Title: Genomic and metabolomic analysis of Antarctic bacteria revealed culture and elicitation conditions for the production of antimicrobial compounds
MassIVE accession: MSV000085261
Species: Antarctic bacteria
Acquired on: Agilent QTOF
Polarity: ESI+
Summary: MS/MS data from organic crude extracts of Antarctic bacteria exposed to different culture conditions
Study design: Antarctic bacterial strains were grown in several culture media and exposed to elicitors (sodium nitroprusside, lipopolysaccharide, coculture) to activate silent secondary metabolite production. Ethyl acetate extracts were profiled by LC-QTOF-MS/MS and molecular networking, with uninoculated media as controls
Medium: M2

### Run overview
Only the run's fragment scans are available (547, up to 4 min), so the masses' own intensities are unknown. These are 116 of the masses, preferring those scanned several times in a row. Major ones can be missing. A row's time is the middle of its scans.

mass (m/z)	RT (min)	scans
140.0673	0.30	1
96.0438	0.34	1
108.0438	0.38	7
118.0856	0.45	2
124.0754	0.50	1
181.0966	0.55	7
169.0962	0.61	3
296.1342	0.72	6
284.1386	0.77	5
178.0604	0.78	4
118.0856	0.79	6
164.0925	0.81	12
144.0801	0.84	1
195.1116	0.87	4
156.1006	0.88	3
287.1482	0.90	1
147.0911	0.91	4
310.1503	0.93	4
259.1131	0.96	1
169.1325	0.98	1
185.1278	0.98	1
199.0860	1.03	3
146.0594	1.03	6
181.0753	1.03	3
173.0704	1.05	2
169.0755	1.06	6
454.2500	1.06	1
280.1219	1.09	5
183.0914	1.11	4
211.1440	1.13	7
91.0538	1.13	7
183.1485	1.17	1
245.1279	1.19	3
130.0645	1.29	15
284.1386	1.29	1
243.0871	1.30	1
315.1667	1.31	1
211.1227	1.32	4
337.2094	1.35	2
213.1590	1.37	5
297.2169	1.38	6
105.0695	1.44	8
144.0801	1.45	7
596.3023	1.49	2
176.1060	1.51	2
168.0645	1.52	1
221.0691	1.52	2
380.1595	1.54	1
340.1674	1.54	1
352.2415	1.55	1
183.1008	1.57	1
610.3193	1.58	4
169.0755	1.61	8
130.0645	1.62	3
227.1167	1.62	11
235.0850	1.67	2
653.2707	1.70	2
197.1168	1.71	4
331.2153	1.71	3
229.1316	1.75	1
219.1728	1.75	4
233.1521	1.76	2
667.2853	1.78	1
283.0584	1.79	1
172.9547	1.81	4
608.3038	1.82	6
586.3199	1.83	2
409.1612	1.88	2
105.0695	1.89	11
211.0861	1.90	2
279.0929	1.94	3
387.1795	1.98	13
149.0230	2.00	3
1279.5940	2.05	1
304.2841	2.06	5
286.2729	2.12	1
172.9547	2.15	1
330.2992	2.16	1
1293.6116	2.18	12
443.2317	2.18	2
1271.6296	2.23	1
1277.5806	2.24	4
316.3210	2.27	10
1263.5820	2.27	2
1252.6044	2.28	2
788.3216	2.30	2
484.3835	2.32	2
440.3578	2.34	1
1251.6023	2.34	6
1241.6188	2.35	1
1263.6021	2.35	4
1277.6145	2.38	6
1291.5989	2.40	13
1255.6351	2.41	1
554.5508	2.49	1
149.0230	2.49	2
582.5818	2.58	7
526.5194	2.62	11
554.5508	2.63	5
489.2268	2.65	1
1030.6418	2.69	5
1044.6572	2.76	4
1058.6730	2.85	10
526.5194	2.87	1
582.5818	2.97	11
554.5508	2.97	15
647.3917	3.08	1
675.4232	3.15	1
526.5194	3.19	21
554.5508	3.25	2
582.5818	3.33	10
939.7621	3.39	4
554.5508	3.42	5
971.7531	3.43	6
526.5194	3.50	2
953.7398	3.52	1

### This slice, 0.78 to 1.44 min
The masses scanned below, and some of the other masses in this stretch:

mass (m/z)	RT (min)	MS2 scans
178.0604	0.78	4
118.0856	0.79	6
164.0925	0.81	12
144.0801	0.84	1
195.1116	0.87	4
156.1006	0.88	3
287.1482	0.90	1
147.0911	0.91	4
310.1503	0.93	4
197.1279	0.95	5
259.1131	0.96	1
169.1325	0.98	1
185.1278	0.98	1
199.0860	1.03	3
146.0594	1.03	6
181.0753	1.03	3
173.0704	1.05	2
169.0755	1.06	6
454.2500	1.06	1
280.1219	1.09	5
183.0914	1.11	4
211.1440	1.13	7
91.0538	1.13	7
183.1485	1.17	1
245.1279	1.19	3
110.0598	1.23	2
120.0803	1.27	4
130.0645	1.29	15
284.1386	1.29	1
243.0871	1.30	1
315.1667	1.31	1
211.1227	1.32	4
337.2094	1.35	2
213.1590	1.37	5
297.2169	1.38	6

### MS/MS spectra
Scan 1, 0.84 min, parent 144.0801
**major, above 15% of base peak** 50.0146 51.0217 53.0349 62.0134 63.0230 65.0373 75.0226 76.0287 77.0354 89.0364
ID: Composition C10H10N+; not identified further. (p = 1.00). Likely class: Quinolines and derivatives. May be an in-source fragment.
Peaks: 65.0373 C5H5+ loss of C5H5N | 63.0230 C5H3+ loss of C5H7N | 51.0217 C4H3+ loss of C6H7N

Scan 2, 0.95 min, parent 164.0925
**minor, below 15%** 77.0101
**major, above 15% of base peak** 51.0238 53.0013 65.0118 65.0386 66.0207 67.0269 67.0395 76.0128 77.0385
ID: Best ion formula, uncertain: C7H10N5+. (p = 0.87).
Chance of each structure for C7H9N5 [M+H]+: 6-dimethylaminopurine, CN(C)c1ncnc2nc[nH]c12 (0.25) | none of these (0.75)
Peaks: 65.0118 C3HN2+ loss of C4H9N3 | 51.0238 C4H3+ loss of C3H7N5

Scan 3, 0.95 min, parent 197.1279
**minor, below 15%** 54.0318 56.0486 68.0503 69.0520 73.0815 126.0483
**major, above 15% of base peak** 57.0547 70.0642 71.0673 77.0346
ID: Best ion formula, uncertain: C10H17N2O2+. (p = 0.63).
Peaks: 70.0642 C4H8N+ loss of C6H9NO2 | 68.0503 C4H6N+ loss of C6H11NO2 | 56.0486 C3H6N+ loss of C7H11NO2

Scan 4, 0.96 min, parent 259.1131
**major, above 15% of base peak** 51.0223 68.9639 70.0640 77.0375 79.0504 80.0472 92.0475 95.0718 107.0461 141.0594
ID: Neutral losses: C6H12O6 to 79.0504. By mass alone: 70.0640 C4H8N+.

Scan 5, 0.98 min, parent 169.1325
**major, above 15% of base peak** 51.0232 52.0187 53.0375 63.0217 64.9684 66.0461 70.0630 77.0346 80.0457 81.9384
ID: Best ion formula, uncertain: C9H17N2O+. Another ion of the same compound would help confirm this. Some main peaks are unassigned, so the spectrum may be mixed.

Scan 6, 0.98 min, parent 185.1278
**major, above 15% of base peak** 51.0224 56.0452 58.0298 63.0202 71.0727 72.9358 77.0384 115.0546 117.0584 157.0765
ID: Likely formula C9H16N2O2 ([M+H]+, ion C9H17N2O2+). A better scan would help confirm this. (p = 0.71).
Peaks: 77.0384 C6H5+ | 58.0298 C2H4NO+ loss of C7H13NO | 51.0224 C4H3+ loss of C5H14N2O2

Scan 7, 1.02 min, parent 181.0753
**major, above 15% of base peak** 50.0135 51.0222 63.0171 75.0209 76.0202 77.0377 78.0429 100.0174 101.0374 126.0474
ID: Composition C12H9N2+; not identified further. (p = 0.96).
Peaks: 101.0374 C8H5+ loss of C4H4N2 | 77.0377 C6H5+ loss of C6H4N2 | 51.0222 C4H3+ loss of C8H6N2

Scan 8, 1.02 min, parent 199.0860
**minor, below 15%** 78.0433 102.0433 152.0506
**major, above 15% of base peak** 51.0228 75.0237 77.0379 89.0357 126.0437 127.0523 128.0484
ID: Likely formula C12H10N2O ([M+H]+, ion C12H11N2O+). (p = 0.98).
Peaks: 152.0506 C11H6N+ loss of CH5NO | 128.0484 C9H6N+ loss of C3H5NO | 127.0523 C10H7+ loss of C2H4N2O | 77.0379 C6H5+ loss of C6H6N2O | 51.0228 C4H3+ loss of C8H8N2O

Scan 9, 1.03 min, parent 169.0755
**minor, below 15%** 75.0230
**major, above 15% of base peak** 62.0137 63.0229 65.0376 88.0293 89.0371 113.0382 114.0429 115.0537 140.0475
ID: [M+H]+ of C11H8N2; best candidate, uncertain: Norharman, c1ccc2c(c1)[nH]c1cnccc12. (p = 0.53).
Chance of each structure for C11H8N2 [M+H]+: Norharman, c1ccc2c(c1)[nH]c1cnccc12 (0.53) | C1=Cc2c[nH]c3cccc(c23)C=N1 (0.04) | none of these (0.43)
Peaks: 140.0475 C10H6N+ loss of CH3N | 115.0537 C9H7+ loss of C2H2N2 | 113.0382 C9H5+ loss of C2H4N2 | 89.0371 C7H5+ loss of C4H4N2 | 65.0376 C5H5+ loss of C6H4N2 | 63.0229 C5H3+ loss of C6H6N2

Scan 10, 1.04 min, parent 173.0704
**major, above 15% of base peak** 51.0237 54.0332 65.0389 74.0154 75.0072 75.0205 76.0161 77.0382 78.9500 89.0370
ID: Likely formula C10H8N2O ([M+H]+, ion C10H9N2O+). (p = 0.83).
Peaks: 89.0370 C7H5+ loss of C3H4N2O | 77.0382 C6H5+ loss of C4H4N2O | 65.0389 C5H5+ loss of C5H4N2O | 54.0332 C3H4N+ loss of C7H5NO | 51.0237 C4H3+ loss of C6H6N2O

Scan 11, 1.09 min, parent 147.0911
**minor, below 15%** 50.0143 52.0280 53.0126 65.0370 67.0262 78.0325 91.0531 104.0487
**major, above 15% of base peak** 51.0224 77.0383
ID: Likely Dimethylbenzimidazole, Cc1cc2nc[nH]c2cc1C (C9H10N2, [M+H]+). (p = 0.70).
Chance of each structure for C9H10N2 [M+H]+: Dimethylbenzimidazole, Cc1cc2nc[nH]c2cc1C (0.70) | none of these (0.30)
Peaks: 104.0487 C7H6N+ loss of C2H5N | 91.0531 C7H7+ loss of C2H4N2 | 78.0325 C5H4N+ loss of C4H7N | 77.0383 C6H5+ phenyl | 65.0370 C5H5+ loss of C4H6N2 | 53.0126 C2HN2+ loss of C7H10 | 51.0224 C4H3+ loss of C5H8N2

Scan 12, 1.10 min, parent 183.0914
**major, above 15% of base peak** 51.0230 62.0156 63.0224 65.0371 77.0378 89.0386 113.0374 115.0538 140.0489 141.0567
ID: [M+H]+ of C12H10N2; best candidate, uncertain: Harman, Cc1nccc2c1[nH]c1ccccc12. (p = 0.53).
Chance of each structure for C12H10N2 [M+H]+: Harman, Cc1nccc2c1[nH]c1ccccc12 (0.53) | Marinoquinoline A, Cc1nc2ccccc2c2cc[nH]c12 (0.03) | none of these (0.44)
Peaks: 140.0489 C10H6N+ loss of C2H5N | 115.0538 C9H7+ loss of C3H4N2 | 113.0374 C9H5+ loss of C3H6N2 | 89.0386 C7H5+ loss of C5H6N2 | 77.0378 C6H5+ loss of C6H6N2 | 65.0371 C5H5+ loss of C7H6N2 | 63.0224 C5H3+ loss of C7H8N2 | 51.0230 C4H3+ loss of C8H8N2

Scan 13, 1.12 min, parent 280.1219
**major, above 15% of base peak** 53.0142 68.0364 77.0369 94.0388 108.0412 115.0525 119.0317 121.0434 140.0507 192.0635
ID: By mass alone: 53.0142 C2HN2+.

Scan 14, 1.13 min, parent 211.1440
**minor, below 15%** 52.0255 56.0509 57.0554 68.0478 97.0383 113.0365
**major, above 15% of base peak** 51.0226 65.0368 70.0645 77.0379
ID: Likely formula C11H18N2O2 ([M+H]+, ion C11H19N2O2+). (p = 0.82).
Peaks: 97.0383 C4H5N2O+ loss of C7H14O | 77.0379 C6H5+ loss of C5H14N2O2 | 70.0645 C4H8N+ loss of C7H11NO2 | 68.0478 C4H6N+ loss of C7H13NO2 | 65.0368 C5H5+ loss of C6H14N2O2 | 56.0509 C3H6N+ loss of C8H13NO2 | 51.0226 C4H3+ loss of C7H16N2O2

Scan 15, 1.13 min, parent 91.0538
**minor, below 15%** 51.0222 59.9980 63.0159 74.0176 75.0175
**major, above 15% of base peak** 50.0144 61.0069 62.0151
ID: Best ion formula, uncertain: C7H7+. (p = 0.83).
Peaks: 51.0222 C4H3+ loss of C3H4

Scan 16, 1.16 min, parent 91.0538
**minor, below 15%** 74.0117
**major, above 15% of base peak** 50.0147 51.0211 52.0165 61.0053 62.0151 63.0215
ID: Composition C7H7+; not identified further. A better scan would help confirm this. (p = 0.96).
Peaks: 63.0215 C5H3+ loss of C2H4

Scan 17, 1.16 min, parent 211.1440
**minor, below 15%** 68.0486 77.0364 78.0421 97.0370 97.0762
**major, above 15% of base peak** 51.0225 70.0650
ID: Tentatively Cyclo(proline-leucine), CC(C)CC1NC(=O)C2CCCN2C1=O or a related isomer (C11H18N2O2, [M+H]+). (p = 0.51). Likely class: Carboxylic acids and derivatives.
Peaks: 97.0762 C5H9N2+ loss of C6H10O2 | 70.0650 C4H8N+ loss of C7H11NO2 | 68.0486 C4H6N+ loss of C7H13NO2 | 51.0225 C4H3+ loss of C7H16N2O2

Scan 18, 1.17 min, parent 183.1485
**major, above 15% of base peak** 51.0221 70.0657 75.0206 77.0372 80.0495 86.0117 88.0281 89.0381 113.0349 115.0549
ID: Best ion formula, uncertain: C10H19N2O+. (p = 0.58).
Peaks: 89.0381 C7H5+ | 80.0495 C5H6N+ loss of C5H13NO | 77.0372 C6H5+ | 70.0657 C4H8N+ loss of C6H11NO | 51.0221 C4H3+ loss of C6H16N2O

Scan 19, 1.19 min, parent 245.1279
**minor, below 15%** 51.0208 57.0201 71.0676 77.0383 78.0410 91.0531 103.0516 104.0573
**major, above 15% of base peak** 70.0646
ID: Tentatively cyclo(L-Phe-D-Pro), O=C1NC(Cc2ccccc2)C(=O)N2CCCC12 or a related isomer (C14H16N2O2, [M+H]+). (p = 0.70).
Peaks: 91.0531 C7H7+ loss of C7H10N2O2 | 77.0383 C6H5+ loss of C8H12N2O2 | 70.0646 C4H8N+ loss of C10H9NO2

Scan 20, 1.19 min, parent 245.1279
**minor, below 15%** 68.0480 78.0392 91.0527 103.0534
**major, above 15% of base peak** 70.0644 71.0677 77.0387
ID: Likely cyclo(L-Phe-D-Pro), O=C1NC(Cc2ccccc2)C(=O)N2CCCC12 or a close isomer (C14H16N2O2, [M+H]+). (p = 0.71).
Peaks: 103.0534 C8H7+ loss of C6H10N2O2 | 91.0527 C7H7+ loss of C7H10N2O2 | 77.0387 C6H5+ loss of C8H12N2O2 | 70.0644 C4H8N+ loss of C10H9NO2 | 68.0480 C4H6N+ loss of C10H11NO2

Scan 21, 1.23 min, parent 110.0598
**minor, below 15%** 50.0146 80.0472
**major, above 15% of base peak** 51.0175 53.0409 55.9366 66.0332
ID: Likely formula C6H7NO ([M+H]+, ion C6H8NO+). Some main peaks are unassigned, so the spectrum may be mixed.

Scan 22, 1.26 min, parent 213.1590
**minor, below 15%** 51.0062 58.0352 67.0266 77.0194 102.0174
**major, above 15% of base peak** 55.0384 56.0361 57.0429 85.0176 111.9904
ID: Best ion formula, uncertain: C11H21N2O2+. A better scan would help confirm this. Some main peaks are unassigned, so the spectrum may be mixed.

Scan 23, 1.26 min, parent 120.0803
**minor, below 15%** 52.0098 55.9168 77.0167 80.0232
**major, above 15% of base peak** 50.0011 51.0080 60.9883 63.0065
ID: Composition C8H10N+; not identified further. A better scan would help confirm this. Some main peaks are unassigned, so the spectrum may be mixed.

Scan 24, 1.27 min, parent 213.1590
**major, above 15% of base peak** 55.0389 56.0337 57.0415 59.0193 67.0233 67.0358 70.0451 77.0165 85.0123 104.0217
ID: Best ion formula, uncertain: C11H21N2O2+. A better scan would help confirm this. Some main peaks are unassigned, so the spectrum may be mixed.

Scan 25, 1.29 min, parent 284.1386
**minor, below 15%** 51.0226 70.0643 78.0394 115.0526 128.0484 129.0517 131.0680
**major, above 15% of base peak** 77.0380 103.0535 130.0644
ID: C16H17N3O2, [M+H]+: cyclo(L-Trp-L-Pro) or an isomer (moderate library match). O=C1NC(Cc2c[nH]c3ccccc23)C(=O)N2CCCC12.
Peaks: 130.0644 C9H8N+ loss of C7H10N2O2 | 128.0484 C9H6N+ loss of C7H12N2O2 | 115.0526 C9H7+ loss of C7H11N3O2 | 103.0535 C8H7+ loss of C8H11N3O2 | 77.0380 C6H5+ | 70.0643 C4H8N+ | 51.0226 C4H3+

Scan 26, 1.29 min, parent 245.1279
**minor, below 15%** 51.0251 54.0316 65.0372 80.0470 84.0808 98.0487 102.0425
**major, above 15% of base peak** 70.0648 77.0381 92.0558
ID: Tentatively cyclo(L-Phe-D-Pro), O=C1NC(Cc2ccccc2)C(=O)N2CCCC12 or a related isomer (C14H16N2O2, [M+H]+). (p = 0.67).
Peaks: 84.0808 C5H10N+ loss of C9H7NO2 | 77.0381 C6H5+ loss of C8H12N2O2 | 70.0648 C4H8N+ loss of C10H9NO2 | 65.0372 C5H5+ loss of C9H12N2O2

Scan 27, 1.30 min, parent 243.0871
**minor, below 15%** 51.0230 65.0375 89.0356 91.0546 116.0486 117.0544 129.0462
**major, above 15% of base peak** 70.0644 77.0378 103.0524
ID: Tentative: lumichrome (C12H10N4O2, [M+H]+), Cc1cc2nc3[nH]c(=O)[nH]c(=O)c3nc2cc1C, or a close isomer.
Peaks: 116.0486 C8H6N+ loss of C4H5N3O2 | 103.0524 C8H7+ loss of C4H4N4O2 | 91.0546 C7H7+ loss of C5H4N4O2 | 89.0356 C2H5N2O2+ loss of C10H6N2 | 77.0378 C6H5+ loss of C6H6N4O2 | 65.0375 C5H5+ loss of C7H6N4O2 | 51.0230 C4H3+ loss of C8H8N4O2

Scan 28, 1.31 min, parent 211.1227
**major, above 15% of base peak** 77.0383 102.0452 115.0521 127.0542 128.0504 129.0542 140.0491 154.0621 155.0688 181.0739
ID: Likely formula C14H14N2 ([M+H]+, ion C14H15N2+). (p = 0.94).
Chance of each structure for C14H14N2 [M+H]+: 1-propyl-9H-pyrido[3,4-b]indole, CCCc1nccc2c1[nH]c1ccccc12 (0.41) | none of these (0.59)
Peaks: 181.0739 C12H9N2+ loss of C2H6 | 140.0491 C10H6N+ loss of C4H9N | 128.0504 C9H6N+ loss of C5H9N | 127.0542 C10H7+ loss of C4H8N2 | 77.0383 C6H5+ loss of C8H10N2

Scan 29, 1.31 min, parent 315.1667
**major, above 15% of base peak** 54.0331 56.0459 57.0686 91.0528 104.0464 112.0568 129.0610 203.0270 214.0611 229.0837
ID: By mass alone: 57.0686 C4H9+, 54.0331 C3H4N+.

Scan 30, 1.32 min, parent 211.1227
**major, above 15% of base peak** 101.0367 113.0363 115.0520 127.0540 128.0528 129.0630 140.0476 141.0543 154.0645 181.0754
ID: Likely formula C14H14N2 ([M+H]+, ion C14H15N2+). A better scan would help confirm this. (p = 0.72).
Peaks: 181.0754 C12H9N2+ loss of C2H6 | 154.0645 C11H8N+ loss of C3H7N | 140.0476 C10H6N+ loss of C4H9N | 127.0540 C10H7+ loss of C4H8N2 | 101.0367 C8H5+ loss of C6H10N2

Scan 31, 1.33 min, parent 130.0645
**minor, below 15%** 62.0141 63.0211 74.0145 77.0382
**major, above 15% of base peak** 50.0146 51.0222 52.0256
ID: Putatively Quinoline (C9H7N, [M+H]+): c1ccc2ncccc2c1.
Peaks: 77.0382 C6H5+ phenyl | 63.0211 C5H3+ loss of C4H5N | 51.0222 C4H3+ loss of C5H5N

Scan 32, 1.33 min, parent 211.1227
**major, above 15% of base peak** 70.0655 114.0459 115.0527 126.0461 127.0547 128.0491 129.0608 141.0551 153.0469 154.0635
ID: Likely formula C14H14N2 ([M+H]+, ion C14H15N2+). (p = 0.89).
Chance of each structure for C14H14N2 [M+H]+: 1-propyl-9H-pyrido[3,4-b]indole, CCCc1nccc2c1[nH]c1ccccc12 (0.41) | none of these (0.59)
Peaks: 154.0635 C11H8N+ loss of C3H7N | 128.0491 C9H6N+ loss of C5H9N | 127.0547 C10H7+ loss of C4H8N2 | 115.0527 C9H7+ loss of C5H8N2 | 70.0655 C4H8N+ loss of C10H7N

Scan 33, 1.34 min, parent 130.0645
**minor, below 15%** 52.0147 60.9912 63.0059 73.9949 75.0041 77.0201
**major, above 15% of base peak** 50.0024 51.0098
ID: Likely Quinoline, c1ccc2ncccc2c1 (C9H7N, [M+H]+). (p = 0.74).
Chance of each structure for C9H7N [M+H]+: Quinoline, c1ccc2ncccc2c1 (0.74) | Isoquinoline, c1ccc2cnccc2c1 (0.06) | none of these (0.20)
Peaks: 50.0024 C3N+ loss of C6H8

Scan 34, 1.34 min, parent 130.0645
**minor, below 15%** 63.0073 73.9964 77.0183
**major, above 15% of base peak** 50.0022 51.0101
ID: Likely Quinoline, c1ccc2ncccc2c1 (C9H7N, [M+H]+). (p = 0.74).
Chance of each structure for C9H7N [M+H]+: Quinoline, c1ccc2ncccc2c1 (0.74) | Isoquinoline, c1ccc2cnccc2c1 (0.06) | none of these (0.20)
Peaks: 50.0022 C3N+ loss of C6H8

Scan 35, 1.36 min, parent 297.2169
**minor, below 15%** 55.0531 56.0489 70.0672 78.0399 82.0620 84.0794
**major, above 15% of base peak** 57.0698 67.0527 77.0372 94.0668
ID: Best ion formula, uncertain: C16H29N2O3+. Another ion of the same compound would help confirm this. (p = 0.64).
Peaks: 84.0794 C5H10N+ | 77.0372 C6H5+ | 67.0527 C5H7+ | 57.0698 C4H9+ | 56.0489 C3H6N+ | 55.0531 C4H7+

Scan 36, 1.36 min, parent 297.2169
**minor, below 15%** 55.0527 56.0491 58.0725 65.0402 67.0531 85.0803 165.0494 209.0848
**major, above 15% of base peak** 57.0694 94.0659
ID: Best ion formula, uncertain: C16H29N2O3+. Another ion of the same compound would help confirm this. (p = 0.60).
Peaks: 94.0659 C6H8N+ | 67.0531 C5H7+ | 57.0694 C4H9+ | 56.0491 C3H6N+ | 55.0527 C4H7+

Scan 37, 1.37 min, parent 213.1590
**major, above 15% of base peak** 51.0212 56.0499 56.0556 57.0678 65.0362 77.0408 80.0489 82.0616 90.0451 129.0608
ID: Best ion formula, uncertain: C11H21N2O2+. A better scan would help confirm this. Some main peaks are unassigned, so the spectrum may be mixed.

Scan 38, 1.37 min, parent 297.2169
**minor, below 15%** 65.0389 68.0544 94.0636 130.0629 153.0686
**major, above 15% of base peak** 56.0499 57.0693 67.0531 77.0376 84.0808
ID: Candidate ion formulas, none certain: C16H29N2O3+ 0.57. If right, neutral C16H28N2O3, [M+H]+. If C16H29N2O3+: fragments: 153.0686 C12H9+, 94.0636 C6H8N+, 84.0808 C5H10N+, 77.0376 C6H5+, 67.0531 C5H7+, 65.0389 C5H5+, 57.0693 C4H9+, 56.0499 C3H6N+.

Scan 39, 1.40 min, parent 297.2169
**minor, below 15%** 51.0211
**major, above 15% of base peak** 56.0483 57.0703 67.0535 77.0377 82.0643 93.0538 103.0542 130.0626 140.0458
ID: Candidate ion formulas, none certain: C16H29N2O3+ 0.55. If right, neutral C16H28N2O3, [M+H]+. If C16H29N2O3+: fragment formulas: 103.0542 C8H7+, 93.0538 C3H9O3+, 82.0643 C5H8N+, 77.0377 C6H5+, 67.0535 C5H7+, 57.0703 C4H9+, 56.0483 C3H6N+.

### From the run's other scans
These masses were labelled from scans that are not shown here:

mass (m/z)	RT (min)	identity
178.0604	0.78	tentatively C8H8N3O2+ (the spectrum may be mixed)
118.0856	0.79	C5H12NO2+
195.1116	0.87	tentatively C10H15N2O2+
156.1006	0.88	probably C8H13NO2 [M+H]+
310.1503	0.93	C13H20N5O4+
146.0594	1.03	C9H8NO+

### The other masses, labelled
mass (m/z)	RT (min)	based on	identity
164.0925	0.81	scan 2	tentatively C7H10N5+
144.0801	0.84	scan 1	C10H10N+
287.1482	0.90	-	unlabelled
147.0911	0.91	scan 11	likely Dimethylbenzimidazole, C9H10N2 [M+H]+
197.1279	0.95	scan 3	tentatively C10H17N2O2+
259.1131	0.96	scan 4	unlabelled
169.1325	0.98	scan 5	tentatively C9H17N2O+ (the spectrum may be mixed)
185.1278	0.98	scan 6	probably C9H16N2O2 [M+H]+
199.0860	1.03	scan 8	probably C12H10N2O [M+H]+
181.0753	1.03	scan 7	C12H9N2+
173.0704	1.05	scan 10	probably C10H8N2O [M+H]+
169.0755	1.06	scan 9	tentatively Norharman, C11H8N2 [M+H]+
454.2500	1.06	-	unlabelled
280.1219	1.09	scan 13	unlabelled
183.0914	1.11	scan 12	tentatively Harman, C12H10N2 [M+H]+
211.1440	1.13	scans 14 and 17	tentatively Cyclo(proline-leucine) or an isomer, C11H18N2O2 [M+H]+
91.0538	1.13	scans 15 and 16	tentatively C7H7+
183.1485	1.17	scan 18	tentatively C10H19N2O+
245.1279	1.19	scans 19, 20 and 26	likely cyclo(L-Phe-D-Pro) or an isomer, C14H16N2O2 [M+H]+
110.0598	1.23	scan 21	probably C6H7NO [M+H]+ (the spectrum may be mixed)
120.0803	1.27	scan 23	probably C8H10N+ (the spectrum may be mixed)
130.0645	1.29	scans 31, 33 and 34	putatively Quinoline, C9H7N [M+H]+
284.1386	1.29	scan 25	tentatively cyclo(L-Trp-L-Pro) or an isomer, C16H17N3O2 [M+H]+
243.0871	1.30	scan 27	tentatively lumichrome or an isomer, C12H10N4O2 [M+H]+
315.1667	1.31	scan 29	unlabelled
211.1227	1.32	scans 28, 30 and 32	probably C14H14N2 [M+H]+
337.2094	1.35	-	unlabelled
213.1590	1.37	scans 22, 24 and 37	tentatively C11H21N2O2+ (the spectrum may be mixed)
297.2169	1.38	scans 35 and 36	tentatively C16H29N2O3+